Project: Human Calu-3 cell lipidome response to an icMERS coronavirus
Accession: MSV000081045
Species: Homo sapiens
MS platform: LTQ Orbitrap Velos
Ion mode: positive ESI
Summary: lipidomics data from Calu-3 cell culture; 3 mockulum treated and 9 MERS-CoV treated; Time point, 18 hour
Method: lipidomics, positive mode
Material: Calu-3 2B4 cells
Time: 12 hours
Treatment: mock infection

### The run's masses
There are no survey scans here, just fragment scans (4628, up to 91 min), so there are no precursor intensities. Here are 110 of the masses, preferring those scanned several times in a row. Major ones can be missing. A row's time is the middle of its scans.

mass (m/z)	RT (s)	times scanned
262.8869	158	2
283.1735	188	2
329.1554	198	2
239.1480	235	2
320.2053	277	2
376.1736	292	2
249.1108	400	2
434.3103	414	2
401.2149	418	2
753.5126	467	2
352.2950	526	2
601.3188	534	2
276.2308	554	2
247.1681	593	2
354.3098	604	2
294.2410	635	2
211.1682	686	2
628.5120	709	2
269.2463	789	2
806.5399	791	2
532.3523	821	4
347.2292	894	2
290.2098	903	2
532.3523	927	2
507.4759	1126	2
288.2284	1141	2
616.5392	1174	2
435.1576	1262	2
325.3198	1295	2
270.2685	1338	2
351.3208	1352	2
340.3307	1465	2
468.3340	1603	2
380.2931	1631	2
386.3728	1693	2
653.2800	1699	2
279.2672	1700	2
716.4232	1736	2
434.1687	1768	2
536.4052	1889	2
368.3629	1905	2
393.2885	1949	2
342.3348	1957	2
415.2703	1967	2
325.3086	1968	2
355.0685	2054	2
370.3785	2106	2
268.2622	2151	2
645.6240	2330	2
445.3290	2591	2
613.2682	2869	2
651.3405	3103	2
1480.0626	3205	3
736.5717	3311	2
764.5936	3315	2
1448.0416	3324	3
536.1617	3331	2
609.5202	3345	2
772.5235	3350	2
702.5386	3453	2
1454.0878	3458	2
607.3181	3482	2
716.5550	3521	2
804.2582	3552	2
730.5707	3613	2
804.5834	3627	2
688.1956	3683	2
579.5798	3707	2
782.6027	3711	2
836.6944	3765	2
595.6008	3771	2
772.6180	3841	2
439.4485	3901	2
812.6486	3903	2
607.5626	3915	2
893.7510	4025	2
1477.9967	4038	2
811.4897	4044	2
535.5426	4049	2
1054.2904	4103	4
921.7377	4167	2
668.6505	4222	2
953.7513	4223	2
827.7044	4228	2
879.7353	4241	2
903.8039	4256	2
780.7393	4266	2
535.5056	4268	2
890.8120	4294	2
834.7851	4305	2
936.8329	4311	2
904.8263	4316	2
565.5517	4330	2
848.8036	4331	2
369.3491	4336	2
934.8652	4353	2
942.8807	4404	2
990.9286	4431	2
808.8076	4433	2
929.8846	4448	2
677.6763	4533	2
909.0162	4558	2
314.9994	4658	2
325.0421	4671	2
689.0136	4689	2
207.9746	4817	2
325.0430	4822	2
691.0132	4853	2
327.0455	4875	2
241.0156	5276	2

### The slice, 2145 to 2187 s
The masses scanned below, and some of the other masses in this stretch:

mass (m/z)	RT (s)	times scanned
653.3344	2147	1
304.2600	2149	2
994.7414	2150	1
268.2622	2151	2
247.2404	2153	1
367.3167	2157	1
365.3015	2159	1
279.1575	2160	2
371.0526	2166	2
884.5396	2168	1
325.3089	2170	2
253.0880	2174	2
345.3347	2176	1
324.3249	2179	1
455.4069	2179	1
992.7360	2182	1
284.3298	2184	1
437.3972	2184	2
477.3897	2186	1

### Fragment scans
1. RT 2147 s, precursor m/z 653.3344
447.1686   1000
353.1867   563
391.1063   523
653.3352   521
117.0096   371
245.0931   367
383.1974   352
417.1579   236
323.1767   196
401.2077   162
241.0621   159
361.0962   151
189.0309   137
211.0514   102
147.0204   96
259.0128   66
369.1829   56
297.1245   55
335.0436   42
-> Ion formula probably C34H55O8P2+.
Peak assignments:
- m/z 147.0204 C5H8O3P+
- m/z 189.0309 C7H10O4P+
- m/z 211.0514 C10H12O3P+
- m/z 241.0621 C11H14O4P+
- m/z 245.0931 C11H18O4P+
- m/z 259.0128 C6H13O7P2+
- m/z 297.1245 C15H22O4P+
- m/z 323.1767 C18H28O3P+
- m/z 335.0436 C12H17O7P2+
- m/z 353.1867 C19H30O4P+
- m/z 361.0962 C15H23O6P2+
- m/z 369.1829 C19H30O5P+
- m/z 383.1974 C20H32O5P+
- m/z 391.1063 C16H25O7P2+
- m/z 417.1579 C19H31O6P2+
- m/z 447.1686 C20H33O7P2+
- m/z 653.3352 C34H55O8P2+ precursor

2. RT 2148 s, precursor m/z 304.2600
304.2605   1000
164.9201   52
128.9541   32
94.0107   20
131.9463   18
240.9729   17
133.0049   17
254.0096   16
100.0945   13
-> Composition C18H35NNaO+; not identified further. Another ion of the same compound would help confirm this.

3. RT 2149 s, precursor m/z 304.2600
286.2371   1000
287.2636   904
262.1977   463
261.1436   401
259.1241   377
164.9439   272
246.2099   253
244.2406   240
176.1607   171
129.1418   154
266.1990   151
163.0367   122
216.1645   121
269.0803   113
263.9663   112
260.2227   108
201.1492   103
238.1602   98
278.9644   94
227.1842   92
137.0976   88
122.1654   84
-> Ion formula probably C18H35NNaO+. Another ion of the same compound would help confirm this. Some main peaks are unassigned, so the spectrum may be mixed.

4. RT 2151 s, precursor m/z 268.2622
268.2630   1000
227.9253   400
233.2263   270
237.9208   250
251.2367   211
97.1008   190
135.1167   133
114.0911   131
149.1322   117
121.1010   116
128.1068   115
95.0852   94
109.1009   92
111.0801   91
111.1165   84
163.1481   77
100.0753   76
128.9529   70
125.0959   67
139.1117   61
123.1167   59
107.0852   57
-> Composition C17H34NO+; not identified further.
Peak assignments:
- m/z 95.0852 C7H11+
- m/z 97.1008 C7H13+
- m/z 100.0753 C5H10NO+
- m/z 107.0852 C8H11+
- m/z 109.1009 C8H13+
- m/z 111.0801 C7H11O+
- m/z 111.1165 C8H15+
- m/z 114.0911 C6H12NO+
- m/z 121.1010 C9H13+
- m/z 123.1167 C9H15+
- m/z 125.0959 C8H13O+
- m/z 128.1068 C7H14NO+
- m/z 135.1167 C10H15+
- m/z 139.1117 C9H15O+
- m/z 233.2263 C17H29+ (H2O + NH3 lost)
- m/z 251.2367 C17H31O+ (NH3 lost)
- m/z 268.2630 C17H34NO+ precursor

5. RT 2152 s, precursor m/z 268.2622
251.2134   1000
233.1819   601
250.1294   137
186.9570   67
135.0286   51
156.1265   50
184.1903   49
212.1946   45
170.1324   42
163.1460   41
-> Ion formula probably C17H34NO+. Some main peaks are unassigned, so the spectrum may be mixed.

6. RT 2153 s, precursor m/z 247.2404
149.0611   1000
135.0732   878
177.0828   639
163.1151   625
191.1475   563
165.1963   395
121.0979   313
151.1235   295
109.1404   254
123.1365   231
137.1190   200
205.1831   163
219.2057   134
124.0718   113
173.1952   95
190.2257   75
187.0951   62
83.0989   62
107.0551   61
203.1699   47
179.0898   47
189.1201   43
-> Composition C18H31+; not identified further. A better scan would help confirm this. Some main peaks are unassigned, so the spectrum may be mixed.

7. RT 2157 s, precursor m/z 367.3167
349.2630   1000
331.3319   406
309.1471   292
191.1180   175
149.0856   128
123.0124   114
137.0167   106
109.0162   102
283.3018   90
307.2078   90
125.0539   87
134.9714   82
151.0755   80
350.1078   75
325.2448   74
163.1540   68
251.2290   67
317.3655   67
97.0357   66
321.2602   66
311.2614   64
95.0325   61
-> Ion formula probably C21H44NaO3+. Another ion of the same compound would help confirm this. Some main peaks are unassigned, so the spectrum may be mixed.

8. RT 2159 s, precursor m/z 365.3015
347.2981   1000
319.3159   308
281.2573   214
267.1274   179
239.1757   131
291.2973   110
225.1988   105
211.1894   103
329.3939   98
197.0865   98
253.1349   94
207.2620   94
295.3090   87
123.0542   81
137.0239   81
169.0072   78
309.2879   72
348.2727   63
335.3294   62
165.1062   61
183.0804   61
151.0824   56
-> Ion formula probably C21H42NaO3+. Another ion of the same compound would help confirm this. Some main peaks are unassigned, so the spectrum may be mixed.

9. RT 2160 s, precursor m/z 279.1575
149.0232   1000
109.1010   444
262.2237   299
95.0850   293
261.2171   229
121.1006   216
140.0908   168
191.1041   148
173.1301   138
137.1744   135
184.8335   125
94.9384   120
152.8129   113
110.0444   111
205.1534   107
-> Likely formula C16H22O4 ([M+H]+, ion C16H23O4+). Class: Benzene and substituted derivatives.
Structure candidates for C16H22O4 [M+H]+, most likely first:
- 9% Dibutyl phthalate, CCCCOC(=O)c1ccccc1C(=O)OCCCC
- 4% Octyl hydrogen phthalate, CCCCCCCCOC(=O)c1ccccc1C(=O)O
- 3% Diisobutyl phthalate, CC(C)COC(=O)c1ccccc1C(=O)OCC(C)C
- 84% not listed
Peak assignments:
- m/z 95.0850 C7H11+
- m/z 109.1010 C8H13+
- m/z 121.1006 C9H13+
- m/z 149.0232 C8H5O3+

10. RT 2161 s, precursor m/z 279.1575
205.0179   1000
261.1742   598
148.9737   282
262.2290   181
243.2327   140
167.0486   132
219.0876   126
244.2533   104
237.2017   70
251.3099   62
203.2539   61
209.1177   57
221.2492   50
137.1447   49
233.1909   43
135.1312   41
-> Composition C16H23O4+; not identified further. A better scan would help confirm this. Some main peaks are unassigned, so the spectrum may be mixed.

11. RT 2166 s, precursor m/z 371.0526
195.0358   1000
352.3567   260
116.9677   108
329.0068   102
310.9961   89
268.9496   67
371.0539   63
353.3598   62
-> Reads as metal adduct ion.

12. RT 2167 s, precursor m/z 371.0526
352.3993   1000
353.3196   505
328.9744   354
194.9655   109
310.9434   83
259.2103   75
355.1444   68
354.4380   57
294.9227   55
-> Reads as metal adduct ion. A better scan would help confirm this.

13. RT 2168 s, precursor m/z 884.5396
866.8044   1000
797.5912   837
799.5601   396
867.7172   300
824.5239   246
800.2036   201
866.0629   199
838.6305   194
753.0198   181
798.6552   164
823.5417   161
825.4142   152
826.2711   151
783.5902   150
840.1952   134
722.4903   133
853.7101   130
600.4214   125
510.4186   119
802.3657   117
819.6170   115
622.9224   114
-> Neutral losses: C2H4O2 to 824.5239, C6H10O5 to 722.4903. Formula: undetermined. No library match.

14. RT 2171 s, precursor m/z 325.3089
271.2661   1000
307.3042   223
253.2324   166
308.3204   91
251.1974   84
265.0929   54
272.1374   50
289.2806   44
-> Composition C21H41O2+; not identified further. A better scan would help confirm this. Some main peaks are unassigned, so the spectrum may be mixed.

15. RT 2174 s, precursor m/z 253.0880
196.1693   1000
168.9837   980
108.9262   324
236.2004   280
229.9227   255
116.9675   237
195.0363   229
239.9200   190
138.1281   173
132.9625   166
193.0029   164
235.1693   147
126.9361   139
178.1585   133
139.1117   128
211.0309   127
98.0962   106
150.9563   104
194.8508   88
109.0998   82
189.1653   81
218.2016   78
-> Low-mass fragments fit 139.1117 C9H15O+. Formula: undetermined. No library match.

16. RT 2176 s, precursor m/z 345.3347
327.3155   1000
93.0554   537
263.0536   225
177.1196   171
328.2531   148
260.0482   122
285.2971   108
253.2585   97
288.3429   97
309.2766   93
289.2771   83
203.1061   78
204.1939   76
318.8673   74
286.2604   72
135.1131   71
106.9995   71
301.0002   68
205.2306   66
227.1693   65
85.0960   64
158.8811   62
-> Ion formula probably C21H45O3+. A better scan would help confirm this. Some main peaks are unassigned, so the spectrum may be mixed.

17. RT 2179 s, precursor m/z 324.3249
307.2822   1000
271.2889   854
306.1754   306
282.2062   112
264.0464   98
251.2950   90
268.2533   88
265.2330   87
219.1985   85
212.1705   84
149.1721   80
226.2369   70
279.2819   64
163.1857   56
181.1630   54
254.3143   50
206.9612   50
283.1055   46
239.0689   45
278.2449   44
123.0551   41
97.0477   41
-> Ion formula probably C21H42NO+. A better scan would help confirm this.

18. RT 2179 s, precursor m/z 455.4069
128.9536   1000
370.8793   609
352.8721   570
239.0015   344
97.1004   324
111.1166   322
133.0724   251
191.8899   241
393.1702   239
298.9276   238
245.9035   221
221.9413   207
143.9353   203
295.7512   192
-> Ion formula probably C28H55O4+.

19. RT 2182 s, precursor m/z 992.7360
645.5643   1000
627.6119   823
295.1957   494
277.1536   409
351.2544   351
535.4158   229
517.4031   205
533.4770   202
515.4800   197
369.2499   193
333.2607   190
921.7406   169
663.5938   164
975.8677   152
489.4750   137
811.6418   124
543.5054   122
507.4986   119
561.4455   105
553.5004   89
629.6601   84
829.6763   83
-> Ion formula probably C57H102NO12+. A better scan would help confirm this.

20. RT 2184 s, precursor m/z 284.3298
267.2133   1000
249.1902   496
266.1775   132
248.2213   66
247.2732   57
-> Ion formula probably C19H42N+. Some main peaks are unassigned, so the spectrum may be mixed.

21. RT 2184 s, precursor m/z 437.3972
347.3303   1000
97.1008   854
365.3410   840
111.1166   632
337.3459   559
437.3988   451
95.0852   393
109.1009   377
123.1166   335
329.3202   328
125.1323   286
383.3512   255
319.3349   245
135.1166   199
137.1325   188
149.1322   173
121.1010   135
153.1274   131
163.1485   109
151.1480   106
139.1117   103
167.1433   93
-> Ion formula probably C28H53O3+.
Peak assignments:
- m/z 95.0852 C7H11+
- m/z 97.1008 C7H13+
- m/z 109.1009 C8H13+
- m/z 111.1166 C8H15+
- m/z 121.1010 C9H13+
- m/z 123.1166 C9H15+
- m/z 125.1323 C9H17+
- m/z 135.1166 C10H15+
- m/z 137.1325 C10H17+
- m/z 139.1117 C9H15O+
- m/z 149.1322 C11H17+
- m/z 151.1480 C11H19+
- m/z 153.1274 C10H17O+
- m/z 163.1485 C12H19+
- m/z 167.1433 C11H19O+
- m/z 319.3349 C23H43+
- m/z 337.3459 C23H45O+
- m/z 347.3303 C24H43O+ (C4H10O2 lost)
- m/z 365.3410 C24H45O2+ (C4H8O lost)
- m/z 383.3512 C24H47O3+ (C4H6 lost)
- m/z 437.3988 C28H53O3+ precursor

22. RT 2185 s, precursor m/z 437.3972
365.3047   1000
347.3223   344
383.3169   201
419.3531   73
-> Ion formula probably C28H53O3+. A better scan would help confirm this.
Peak assignments:
- m/z 365.3047 C23H41O3+ (C5H12 lost)

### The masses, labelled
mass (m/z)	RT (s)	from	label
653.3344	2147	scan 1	tentatively C34H55O8P2+
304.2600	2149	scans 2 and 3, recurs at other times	probably C18H35NNaO+ (perhaps background, or a peak's tail)
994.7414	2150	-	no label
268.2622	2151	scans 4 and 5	C17H34NO+
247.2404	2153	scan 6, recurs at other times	probably C18H31+ (the spectrum may be mixed) (perhaps background, or a peak's tail)
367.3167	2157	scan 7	tentatively C21H44NaO3+ (the spectrum may be mixed)
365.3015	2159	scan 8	tentatively C21H42NaO3+ (the spectrum may be mixed)
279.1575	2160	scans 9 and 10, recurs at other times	probably C16H22O4 [M+H]+ (perhaps background, or a peak's tail)
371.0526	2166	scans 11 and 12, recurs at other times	probably a metal adduct ion (perhaps background, or a peak's tail)
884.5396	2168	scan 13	no label
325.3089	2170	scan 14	probably C21H41O2+ (the spectrum may be mixed)
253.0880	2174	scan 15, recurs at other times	no label (perhaps background, or a peak's tail)
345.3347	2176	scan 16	tentatively C21H45O3+ (the spectrum may be mixed)
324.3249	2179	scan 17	tentatively C21H42NO+
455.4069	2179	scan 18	tentatively C28H55O4+
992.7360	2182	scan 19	tentatively C57H102NO12+
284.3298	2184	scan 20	tentatively C19H42N+ (the spectrum may be mixed)
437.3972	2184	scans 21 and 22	tentatively C28H53O3+
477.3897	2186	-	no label